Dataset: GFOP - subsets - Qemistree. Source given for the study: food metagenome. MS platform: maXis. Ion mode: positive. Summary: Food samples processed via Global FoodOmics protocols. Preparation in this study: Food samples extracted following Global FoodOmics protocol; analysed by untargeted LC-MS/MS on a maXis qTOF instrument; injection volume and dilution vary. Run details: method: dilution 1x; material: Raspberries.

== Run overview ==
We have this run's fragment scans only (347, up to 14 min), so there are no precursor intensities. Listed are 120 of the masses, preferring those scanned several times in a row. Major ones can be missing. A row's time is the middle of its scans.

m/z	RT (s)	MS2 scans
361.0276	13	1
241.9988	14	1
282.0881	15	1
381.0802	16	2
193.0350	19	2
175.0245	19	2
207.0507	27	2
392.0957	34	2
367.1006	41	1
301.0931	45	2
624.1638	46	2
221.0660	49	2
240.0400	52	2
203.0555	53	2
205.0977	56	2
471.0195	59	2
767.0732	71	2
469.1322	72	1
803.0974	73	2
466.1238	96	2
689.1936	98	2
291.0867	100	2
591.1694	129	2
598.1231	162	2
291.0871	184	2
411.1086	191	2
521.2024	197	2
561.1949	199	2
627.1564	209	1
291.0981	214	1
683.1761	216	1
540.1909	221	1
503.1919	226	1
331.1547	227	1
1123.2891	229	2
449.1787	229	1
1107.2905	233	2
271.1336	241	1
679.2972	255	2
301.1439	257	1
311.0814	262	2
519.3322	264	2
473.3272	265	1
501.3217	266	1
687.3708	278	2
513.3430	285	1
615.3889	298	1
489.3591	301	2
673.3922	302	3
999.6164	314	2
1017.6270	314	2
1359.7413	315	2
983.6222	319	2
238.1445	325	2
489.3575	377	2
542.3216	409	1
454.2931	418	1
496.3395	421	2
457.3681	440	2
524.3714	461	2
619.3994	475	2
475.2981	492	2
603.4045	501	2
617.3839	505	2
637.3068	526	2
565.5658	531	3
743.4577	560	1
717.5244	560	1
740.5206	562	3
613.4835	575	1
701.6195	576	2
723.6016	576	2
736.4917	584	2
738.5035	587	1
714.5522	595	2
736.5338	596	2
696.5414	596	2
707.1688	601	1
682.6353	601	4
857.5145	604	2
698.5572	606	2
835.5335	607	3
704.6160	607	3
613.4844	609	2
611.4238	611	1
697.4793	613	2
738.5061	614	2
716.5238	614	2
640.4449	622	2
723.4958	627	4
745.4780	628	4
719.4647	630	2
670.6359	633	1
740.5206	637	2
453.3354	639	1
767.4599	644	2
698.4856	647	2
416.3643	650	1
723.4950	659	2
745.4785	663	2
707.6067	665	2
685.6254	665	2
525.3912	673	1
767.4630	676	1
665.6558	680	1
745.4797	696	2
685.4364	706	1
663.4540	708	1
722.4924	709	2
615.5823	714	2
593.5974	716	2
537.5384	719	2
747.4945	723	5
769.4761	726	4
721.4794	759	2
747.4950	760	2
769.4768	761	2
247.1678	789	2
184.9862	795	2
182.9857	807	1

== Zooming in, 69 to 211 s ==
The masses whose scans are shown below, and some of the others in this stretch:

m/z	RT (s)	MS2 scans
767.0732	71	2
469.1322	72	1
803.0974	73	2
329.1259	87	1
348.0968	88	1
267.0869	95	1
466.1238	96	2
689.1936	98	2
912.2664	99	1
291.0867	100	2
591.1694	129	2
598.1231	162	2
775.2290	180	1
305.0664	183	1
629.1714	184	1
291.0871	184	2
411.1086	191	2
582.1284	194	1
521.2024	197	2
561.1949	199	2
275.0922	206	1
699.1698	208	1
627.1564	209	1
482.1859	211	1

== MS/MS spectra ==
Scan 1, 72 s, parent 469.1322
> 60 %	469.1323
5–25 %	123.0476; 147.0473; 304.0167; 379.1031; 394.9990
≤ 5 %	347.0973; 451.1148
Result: Tentative composition C19H26NaO12+. This scan alone may not settle the call.

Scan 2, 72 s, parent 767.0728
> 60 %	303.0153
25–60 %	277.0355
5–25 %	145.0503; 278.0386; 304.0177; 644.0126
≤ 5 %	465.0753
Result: Tentative composition C34H23O21+. (p = 0.64).
Peak formulas, by exact mass:
145.0503 = C6H9O4+
277.0355 = C13H9O7+
Chance of each structure for C34H24O22 [M+H-H2O]+:
Pedunculagin, O=C1OCC2OC(O)C3OC(=O)c4cc(O)c(O)c(O)c4-c4c(cc(O)c(O)c4O)C(=O)OC3C2OC(=O)c2cc(O)c(O)c(O)c2-c2c1cc(O)c(O)c2O 25%
not listed 75%

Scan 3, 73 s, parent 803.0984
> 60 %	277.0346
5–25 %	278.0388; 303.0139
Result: Tentative composition C34H27O23+. (p = 0.62).
Peak formulas, by exact mass:
277.0346 = C13H9O7+

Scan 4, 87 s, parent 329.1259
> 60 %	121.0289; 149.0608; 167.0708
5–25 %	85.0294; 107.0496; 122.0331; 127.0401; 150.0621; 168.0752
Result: [M+H]+ of 1-(4-hydroxyphenyl)-3-[(2R,3R,4S,5S,6R)-3,4,5-trihydroxy-6-(hydroxymethyl)oxan-2-yl]oxypropan-1-one (C15H20O8); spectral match. O=C(CCOC1OC(CO)C(O)C(O)C1O)c1ccc(O)cc1 Isomers are not excluded.
Peak formulas, by exact mass:
85.0294 = C4H5O2+
121.0289 = C7H5O2+
149.0608 = C9H9O2+
167.0708 = C9H11O3+

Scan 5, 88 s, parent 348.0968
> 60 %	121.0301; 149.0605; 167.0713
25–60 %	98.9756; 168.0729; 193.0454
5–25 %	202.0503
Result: Candidate ion formulas, none certain: C12H19N3O7P+ 0.11. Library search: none.

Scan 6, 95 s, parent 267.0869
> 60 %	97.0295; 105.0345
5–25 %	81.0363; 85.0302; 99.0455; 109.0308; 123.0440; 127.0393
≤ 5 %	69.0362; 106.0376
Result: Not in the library, but it fragments like 4,6-O-Benzylidene-D-glucopyranose (OC1OC2COC(c3ccccc3)OC2C(O)C1O) offset by -2.0157 = -H2. 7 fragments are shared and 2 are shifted. Ion C13H15O6+, neutral C13H14O6. The scaffold is a hypothesis.
Peak formulas, by exact mass:
97.0295 = C5H5O2+
105.0345 = C7H5O+
127.0393 = C6H7O3+

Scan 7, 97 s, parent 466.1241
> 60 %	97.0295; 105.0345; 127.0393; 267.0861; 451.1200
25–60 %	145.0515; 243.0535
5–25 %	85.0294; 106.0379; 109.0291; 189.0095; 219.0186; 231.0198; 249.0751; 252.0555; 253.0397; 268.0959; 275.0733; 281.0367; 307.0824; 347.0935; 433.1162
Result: Precursor ion composition C16H17FN9O7+; no structure assigned.
Peak formulas, by exact mass:
85.0294 = C4H5O2+
127.0393 = C6H7O3+
145.0515 = C7H5N4+

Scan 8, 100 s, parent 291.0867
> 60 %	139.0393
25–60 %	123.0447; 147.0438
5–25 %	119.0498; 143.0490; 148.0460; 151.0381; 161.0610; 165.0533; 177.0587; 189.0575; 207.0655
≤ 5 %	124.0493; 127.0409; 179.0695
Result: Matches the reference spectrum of epicatechin. Formula C15H14O6, ion [M+H]+, structure Oc1cc(O)c2c(c1)OC(c1ccc(O)c(O)c1)C(O)C2. The isomer 3`,4,4`,5,7-Pentahydroxyflavan (Oc1cc(O)c2c(c1)OC(c1ccc(O)c(O)c1)CC2O) fits about as well.
Peak formulas, by exact mass:
119.0498 = C8H7O+
123.0447 = C7H7O2+
139.0393 = C7H7O3+
143.0490 = C10H7O+
147.0438 = C9H7O2+
161.0610 = C10H9O2+
207.0655 = C11H11O4+

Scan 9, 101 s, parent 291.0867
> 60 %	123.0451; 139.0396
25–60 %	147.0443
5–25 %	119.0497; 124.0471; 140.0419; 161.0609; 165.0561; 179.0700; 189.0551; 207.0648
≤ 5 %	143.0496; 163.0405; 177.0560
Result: [M+H]+, C15H14O6, Oc1cc(O)c2c(c1)OC(c1ccc(O)c(O)c1)C(O)C2, epicatechin [level 2] The spectrum does not separate it from 3`,4,4`,5,7-Pentahydroxyflavan (Oc1cc(O)c2c(c1)OC(c1ccc(O)c(O)c1)CC2O).
Peak formulas, by exact mass:
119.0497 = C8H7O+
123.0451 = C7H7O2+
139.0396 = C7H7O3+
143.0496 = C10H7O+
147.0443 = C9H7O2+
161.0609 = C10H9O2+
163.0405 = C9H7O3+
165.0561 = C9H9O3+
177.0560 = C10H9O3+
179.0700 = C10H11O3+
189.0551 = C11H9O3+

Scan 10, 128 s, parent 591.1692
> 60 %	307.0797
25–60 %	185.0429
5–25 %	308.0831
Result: Composition C26H32NaO14+; not identified further. (p = 0.96).
Peak formulas, by exact mass:
185.0429 = C6H10NaO5+
307.0797 = C13H16NaO7+

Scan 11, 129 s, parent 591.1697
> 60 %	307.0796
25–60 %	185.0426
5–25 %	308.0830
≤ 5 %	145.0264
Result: Composition C26H32NaO14+; not identified further. (p = 0.96).
Peak formulas, by exact mass:
145.0264 = C7H6NaO2+
185.0426 = C6H10NaO5+
307.0796 = C13H16NaO7+

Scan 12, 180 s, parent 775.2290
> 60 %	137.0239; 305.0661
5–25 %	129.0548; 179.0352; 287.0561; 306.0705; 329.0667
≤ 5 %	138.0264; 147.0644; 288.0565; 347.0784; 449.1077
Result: Ion C33H43O21+, likely [M+H]+ of C33H42O21; structure open. (p = 0.98).
Peak formulas, by exact mass:
129.0548 = C6H9O3+
137.0239 = C7H5O3+
179.0352 = C9H7O4+
287.0561 = C15H11O6+
305.0661 = C15H13O7+
329.0667 = C17H13O7+
347.0784 = C17H15O8+
449.1077 = C21H21O11+

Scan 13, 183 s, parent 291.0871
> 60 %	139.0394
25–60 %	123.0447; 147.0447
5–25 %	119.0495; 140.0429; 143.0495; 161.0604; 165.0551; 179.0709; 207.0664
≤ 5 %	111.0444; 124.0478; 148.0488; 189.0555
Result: Neutral formula C15H14O6 ([M+H]+); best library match epicatechin, SMILES Oc1cc(O)c2c(c1)OC(c1ccc(O)c(O)c1)C(O)C2. Alternative with the same formula: 3`,4,4`,5,7-Pentahydroxyflavan (Oc1cc(O)c2c(c1)OC(c1ccc(O)c(O)c1)CC2O). Belongs to Phenylpropanoids and polyketides > Flavonoids.
Peak formulas, by exact mass:
111.0444 = C6H7O2+
119.0495 = C8H7O+
123.0447 = C7H7O2+
139.0394 = C7H7O3+
143.0495 = C10H7O+
147.0447 = C9H7O2+
161.0604 = C10H9O2+
165.0551 = C9H9O3+
179.0709 = C10H11O3+
189.0555 = C11H9O3+
207.0664 = C11H11O4+

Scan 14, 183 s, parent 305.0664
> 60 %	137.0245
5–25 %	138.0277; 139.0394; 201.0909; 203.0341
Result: Composition C15H13O7+; not identified further. (p = 1.00).
Peak formulas, by exact mass:
137.0245 = C7H5O3+
139.0394 = C7H7O3+
203.0341 = C11H7O4+

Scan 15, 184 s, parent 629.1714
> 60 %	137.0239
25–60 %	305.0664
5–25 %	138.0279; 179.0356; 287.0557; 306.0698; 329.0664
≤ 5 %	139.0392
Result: Composition C27H33O17+; not identified further. (p = 1.00). Class: Flavonoids.
Peak formulas, by exact mass:
137.0239 = C7H5O3+
139.0392 = C7H7O3+
179.0356 = C9H7O4+
287.0557 = C15H11O6+
305.0664 = C15H13O7+
329.0664 = C17H13O7+

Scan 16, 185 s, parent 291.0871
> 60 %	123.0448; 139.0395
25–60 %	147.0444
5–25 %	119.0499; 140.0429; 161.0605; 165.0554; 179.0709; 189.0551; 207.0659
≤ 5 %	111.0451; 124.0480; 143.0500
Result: C15H14O6, seen as [M+H]+. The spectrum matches epicatechin, Oc1cc(O)c2c(c1)OC(c1ccc(O)c(O)c1)C(O)C2 (MSI level 2). Alternative with the same formula: 3`,4,4`,5,7-Pentahydroxyflavan (Oc1cc(O)c2c(c1)OC(c1ccc(O)c(O)c1)CC2O).
Peak formulas, by exact mass:
111.0451 = C6H7O2+
119.0499 = C8H7O+
123.0448 = C7H7O2+
139.0395 = C7H7O3+
143.0500 = C10H7O+
147.0444 = C9H7O2+
161.0605 = C10H9O2+
165.0554 = C9H9O3+
179.0709 = C10H11O3+
189.0551 = C11H9O3+
207.0659 = C11H11O4+

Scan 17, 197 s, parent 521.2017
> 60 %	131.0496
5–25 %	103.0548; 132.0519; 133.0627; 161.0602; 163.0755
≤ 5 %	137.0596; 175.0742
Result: Composition C26H33O11+; not identified further. (p = 1.00).
Peak formulas, by exact mass:
103.0548 = C8H7+
131.0496 = C9H7O+
137.0596 = C8H9O2+
161.0602 = C10H9O2+
163.0755 = C10H11O2+

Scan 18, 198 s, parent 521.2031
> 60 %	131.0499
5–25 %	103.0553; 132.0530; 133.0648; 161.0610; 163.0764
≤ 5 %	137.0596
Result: Composition C26H33O11+; not identified further. (p = 1.00).
Peak formulas, by exact mass:
103.0553 = C8H7+
131.0499 = C9H7O+
133.0648 = C9H9O+
161.0610 = C10H9O2+
163.0764 = C10H11O2+

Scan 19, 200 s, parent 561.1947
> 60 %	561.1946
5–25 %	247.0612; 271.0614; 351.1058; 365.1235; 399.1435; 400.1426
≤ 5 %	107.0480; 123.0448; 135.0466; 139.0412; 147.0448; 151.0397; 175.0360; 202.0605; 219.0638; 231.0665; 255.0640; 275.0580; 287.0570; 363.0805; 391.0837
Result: Composition C26H34NaO12+; not identified further. (p = 0.96).
Peak formulas, by exact mass:
107.0480 = C5H8NaO+
123.0448 = C7H7O2+
147.0448 = C9H7O2+
151.0397 = C8H7O3+
202.0605 = C10H11NaO3+•
219.0638 = C10H12NaO4+
231.0665 = C13H11O4+
247.0612 = C13H11O5+
255.0640 = C13H12NaO4+
271.0614 = C15H11O5+
287.0570 = C15H11O6+
351.1058 = C15H20NaO8+
399.1435 = C20H24NaO7+
561.1946 = C26H34NaO12+ precursor

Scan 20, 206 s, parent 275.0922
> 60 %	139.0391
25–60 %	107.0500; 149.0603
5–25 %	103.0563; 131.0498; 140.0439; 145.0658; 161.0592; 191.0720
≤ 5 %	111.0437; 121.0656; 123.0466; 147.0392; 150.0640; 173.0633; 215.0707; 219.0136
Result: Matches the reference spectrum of Afzelechin. Formula C15H14O5, ion [M+H]+, structure Oc1ccc(C2Oc3cc(O)cc(O)c3CC2O)cc1. (Phenylpropanoids and polyketides / Flavonoids).
Peak formulas, by exact mass:
107.0500 = C7H7O+ hydroxybenzyl
111.0437 = C6H7O2+
121.0656 = C8H9O+
139.0391 = C7H7O3+
145.0658 = C10H9O+
149.0603 = C9H9O2+
191.0720 = C11H11O3+

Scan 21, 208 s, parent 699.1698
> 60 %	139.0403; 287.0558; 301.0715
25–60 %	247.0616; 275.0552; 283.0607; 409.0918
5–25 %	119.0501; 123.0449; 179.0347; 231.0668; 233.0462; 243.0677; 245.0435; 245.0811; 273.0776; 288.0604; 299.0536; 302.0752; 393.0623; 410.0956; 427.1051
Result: Fragments with one fitting formula: 139.0403 C7H7O3+, 123.0449 C7H7O2+. Candidate ion formulas, none certain: C29H35N2O16S+ 0.13. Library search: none.

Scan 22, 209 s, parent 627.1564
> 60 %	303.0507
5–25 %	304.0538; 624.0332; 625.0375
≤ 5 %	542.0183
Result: Composition C27H31O17+; not identified further. (p = 0.99). Class: Flavonoids.
Peak formulas, by exact mass:
303.0507 = C15H11O7+
Chance of each structure:
Delphinidin 3,5-diglucoside, OCC1OC(Oc2cc3c(OC4OC(CO)C(O)C(O)C4O)cc(O)cc3[o+]c2-c2cc(O)c(O)c(O)c2)C(O)C(O)C1O as [M]+ 18%
q-Gal-glu, O=c1c(OC2OC(CO)C(O)C(O)C2O)c(-c2ccc(O)c(O)c2)oc2cc(OC3OC(CO)C(O)C(O)C3O)cc(O)c12 as [M+H]+ 8%
not listed 74%

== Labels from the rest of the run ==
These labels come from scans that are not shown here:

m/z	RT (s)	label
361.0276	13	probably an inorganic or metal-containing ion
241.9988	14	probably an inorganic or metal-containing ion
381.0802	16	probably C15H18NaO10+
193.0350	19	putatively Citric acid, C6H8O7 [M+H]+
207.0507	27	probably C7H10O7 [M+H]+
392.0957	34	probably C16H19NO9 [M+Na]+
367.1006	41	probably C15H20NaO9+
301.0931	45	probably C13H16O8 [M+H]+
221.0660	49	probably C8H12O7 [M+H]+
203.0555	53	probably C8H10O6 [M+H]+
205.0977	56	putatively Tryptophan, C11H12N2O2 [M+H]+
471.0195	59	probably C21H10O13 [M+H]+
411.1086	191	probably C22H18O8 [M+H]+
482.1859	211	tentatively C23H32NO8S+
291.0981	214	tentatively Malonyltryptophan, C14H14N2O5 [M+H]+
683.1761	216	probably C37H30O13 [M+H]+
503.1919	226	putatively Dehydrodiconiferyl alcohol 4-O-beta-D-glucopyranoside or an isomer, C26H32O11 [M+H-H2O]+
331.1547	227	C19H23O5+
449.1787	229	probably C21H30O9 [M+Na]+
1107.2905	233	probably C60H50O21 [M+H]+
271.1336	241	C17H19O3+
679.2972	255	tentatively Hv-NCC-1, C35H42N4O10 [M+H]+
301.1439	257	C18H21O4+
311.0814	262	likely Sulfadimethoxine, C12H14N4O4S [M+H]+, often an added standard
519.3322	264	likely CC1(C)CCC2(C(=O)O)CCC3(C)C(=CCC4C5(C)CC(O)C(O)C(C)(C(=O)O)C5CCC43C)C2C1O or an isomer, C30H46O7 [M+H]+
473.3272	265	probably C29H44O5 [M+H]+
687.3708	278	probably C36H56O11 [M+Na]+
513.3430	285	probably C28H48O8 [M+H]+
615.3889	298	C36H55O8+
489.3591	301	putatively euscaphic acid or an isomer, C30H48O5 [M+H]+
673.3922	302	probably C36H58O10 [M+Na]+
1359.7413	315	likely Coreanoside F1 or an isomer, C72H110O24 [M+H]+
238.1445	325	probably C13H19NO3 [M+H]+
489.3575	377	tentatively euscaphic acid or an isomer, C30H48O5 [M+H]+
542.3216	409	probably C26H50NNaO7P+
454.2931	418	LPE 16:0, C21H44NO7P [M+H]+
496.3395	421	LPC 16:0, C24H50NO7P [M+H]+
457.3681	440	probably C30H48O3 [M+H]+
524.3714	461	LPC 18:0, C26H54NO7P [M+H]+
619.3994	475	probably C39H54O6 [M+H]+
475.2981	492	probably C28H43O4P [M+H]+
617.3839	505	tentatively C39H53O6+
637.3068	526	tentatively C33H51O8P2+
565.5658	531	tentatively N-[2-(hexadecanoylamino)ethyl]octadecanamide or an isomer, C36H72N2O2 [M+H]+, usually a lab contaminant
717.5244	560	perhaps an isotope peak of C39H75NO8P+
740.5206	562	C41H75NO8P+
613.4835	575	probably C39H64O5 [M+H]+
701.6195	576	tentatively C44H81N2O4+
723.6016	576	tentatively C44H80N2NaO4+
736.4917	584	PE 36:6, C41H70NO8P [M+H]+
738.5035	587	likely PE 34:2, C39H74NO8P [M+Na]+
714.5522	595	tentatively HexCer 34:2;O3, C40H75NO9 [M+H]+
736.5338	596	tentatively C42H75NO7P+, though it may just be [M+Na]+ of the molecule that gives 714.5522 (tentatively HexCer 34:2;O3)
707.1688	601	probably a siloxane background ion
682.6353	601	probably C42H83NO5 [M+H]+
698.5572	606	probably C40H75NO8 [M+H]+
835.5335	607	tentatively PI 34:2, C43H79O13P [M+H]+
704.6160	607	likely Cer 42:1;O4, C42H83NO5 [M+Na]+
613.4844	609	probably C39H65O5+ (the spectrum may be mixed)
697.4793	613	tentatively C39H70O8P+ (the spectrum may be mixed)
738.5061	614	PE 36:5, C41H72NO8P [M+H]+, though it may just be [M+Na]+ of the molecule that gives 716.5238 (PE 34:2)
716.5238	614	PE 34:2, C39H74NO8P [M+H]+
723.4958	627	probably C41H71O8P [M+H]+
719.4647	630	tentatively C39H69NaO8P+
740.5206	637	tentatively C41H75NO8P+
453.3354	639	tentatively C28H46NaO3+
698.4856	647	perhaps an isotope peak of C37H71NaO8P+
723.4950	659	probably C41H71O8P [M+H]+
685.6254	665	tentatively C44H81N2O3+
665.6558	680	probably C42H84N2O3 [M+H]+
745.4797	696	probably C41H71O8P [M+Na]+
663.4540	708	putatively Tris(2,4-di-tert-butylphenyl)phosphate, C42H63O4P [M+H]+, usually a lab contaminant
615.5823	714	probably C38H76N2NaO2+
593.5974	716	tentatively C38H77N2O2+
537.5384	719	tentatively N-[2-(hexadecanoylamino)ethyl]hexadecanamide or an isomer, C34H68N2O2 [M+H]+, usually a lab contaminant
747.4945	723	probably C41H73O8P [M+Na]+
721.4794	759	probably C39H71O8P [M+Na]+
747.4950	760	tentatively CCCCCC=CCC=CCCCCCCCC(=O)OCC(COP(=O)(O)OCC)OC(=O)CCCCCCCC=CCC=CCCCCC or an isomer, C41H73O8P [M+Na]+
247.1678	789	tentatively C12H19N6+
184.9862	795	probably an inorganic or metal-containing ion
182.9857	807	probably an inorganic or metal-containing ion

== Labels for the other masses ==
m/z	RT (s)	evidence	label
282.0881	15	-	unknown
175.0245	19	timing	probably [M+H-H2O]+ of the molecule that gives 193.0350 (putatively Citric acid)
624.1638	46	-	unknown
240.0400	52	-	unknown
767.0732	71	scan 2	tentatively C34H23O21+
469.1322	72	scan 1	tentatively C19H26NaO12+
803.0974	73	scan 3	tentatively C34H27O23+
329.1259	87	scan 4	putatively 1-(4-hydroxyphenyl)-3-[(2R,3R,4S,5S,6R)-3,4,5-trihydroxy-6-(hydroxymethyl)oxan-2-yl]oxypropan-1-one or an isomer, C15H20O8 [M+H]+
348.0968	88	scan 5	unknown
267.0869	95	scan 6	C13H15O6+
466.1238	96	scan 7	C16H17FN9O7+
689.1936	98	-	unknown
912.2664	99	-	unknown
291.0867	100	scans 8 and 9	putatively epicatechin or an isomer, C15H14O6 [M+H]+
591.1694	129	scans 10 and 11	C26H32NaO14+
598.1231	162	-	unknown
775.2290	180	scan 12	probably C33H42O21 [M+H]+
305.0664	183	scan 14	C15H13O7+
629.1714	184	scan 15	C27H33O17+
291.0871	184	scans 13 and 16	putatively epicatechin or an isomer, C15H14O6 [M+H]+
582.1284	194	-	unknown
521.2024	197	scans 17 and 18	C26H33O11+
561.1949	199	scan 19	C26H34NaO12+
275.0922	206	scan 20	putatively Afzelechin, C15H14O5 [M+H]+
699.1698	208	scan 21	unknown
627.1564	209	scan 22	C27H31O17+
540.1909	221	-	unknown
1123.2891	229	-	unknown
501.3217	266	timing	probably [M+H-H2O]+ of the molecule that gives 519.3322 (C30H46O7)
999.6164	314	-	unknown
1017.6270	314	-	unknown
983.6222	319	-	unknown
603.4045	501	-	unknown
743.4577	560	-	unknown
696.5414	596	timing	probably [M+H-H2O]+ of the molecule that gives 714.5522 (tentatively HexCer 34:2;O3)
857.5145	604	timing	probably [M+Na]+ of the molecule that gives 835.5335 (tentatively PI 34:2)
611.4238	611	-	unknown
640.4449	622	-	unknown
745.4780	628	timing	probably [M+Na]+ of the molecule that gives 723.4958 (C41H71O8P)
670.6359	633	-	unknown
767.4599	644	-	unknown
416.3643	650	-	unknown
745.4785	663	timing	probably [M+Na]+ of the molecule that gives 723.4950 (C41H71O8P)
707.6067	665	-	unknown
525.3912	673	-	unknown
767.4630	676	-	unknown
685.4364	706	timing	probably [M+Na]+ of the molecule that gives 663.4540 (putatively Tris(2,4-di-tert-butylphenyl)phosphate), usually a lab contaminant
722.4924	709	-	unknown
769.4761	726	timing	probably [M+2Na-H]+ of the molecule that gives 747.4945 (C41H73O8P)
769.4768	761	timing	probably [M+2Na-H]+ of the molecule that gives 747.4950 (C41H73O8P)

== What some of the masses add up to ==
- At 19 s, 2 masses probably come from one molecule, putatively Citric acid (C6H8O7): 193.0350 [M+H]+ and 175.0245 [M+H-H2O]+.
- At 264 s, 2 masses probably come from one molecule, likely CC1(C)CCC2(C(=O)O)CCC3(C)C(=CCC4C5(C)CC(O)C(O)C(C)(C(=O)O)C5CCC43C)C2C1O or an isomer (C30H46O7): 519.3322 [M+H]+ and 501.3217 [M+H-H2O]+.
- At 595 s, 2 masses probably come from one molecule, tentatively HexCer 34:2;O3 (C40H75NO9): 714.5522 [M+H]+ and 696.5414 [M+H-H2O]+.
- At 607 s, 2 masses probably come from one molecule, tentatively PI 34:2 (C43H79O13P): 835.5335 [M+H]+ and 857.5145 [M+Na]+.
- At 627 s, 2 masses probably come from one molecule, C41H71O8P: 723.4958 [M+H]+ and 745.4780 [M+Na]+.
- At 659 s, 2 masses probably come from one molecule, C41H71O8P: 723.4950 [M+H]+ and 745.4785 [M+Na]+.
- At 708 s, 2 masses probably come from one molecule, putatively Tris(2,4-di-tert-butylphenyl)phosphate (C42H63O4P), usually a lab contaminant: 663.4540 [M+H]+ and 685.4364 [M+Na]+.
- At 723 s, 2 masses probably come from one molecule, C41H73O8P: 747.4945 [M+Na]+ and 769.4761 [M+2Na-H]+.
- At 760 s, 2 masses probably come from one molecule, tentatively CCCCCC=CCC=CCCCCCCCC(=O)OCC(COP(=O)(O)OCC)OC(=O)CCCCCCCC=CCC=CCCCCC or an isomer (C41H73O8P): 747.4950 [M+Na]+ and 769.4768 [M+2Na-H]+.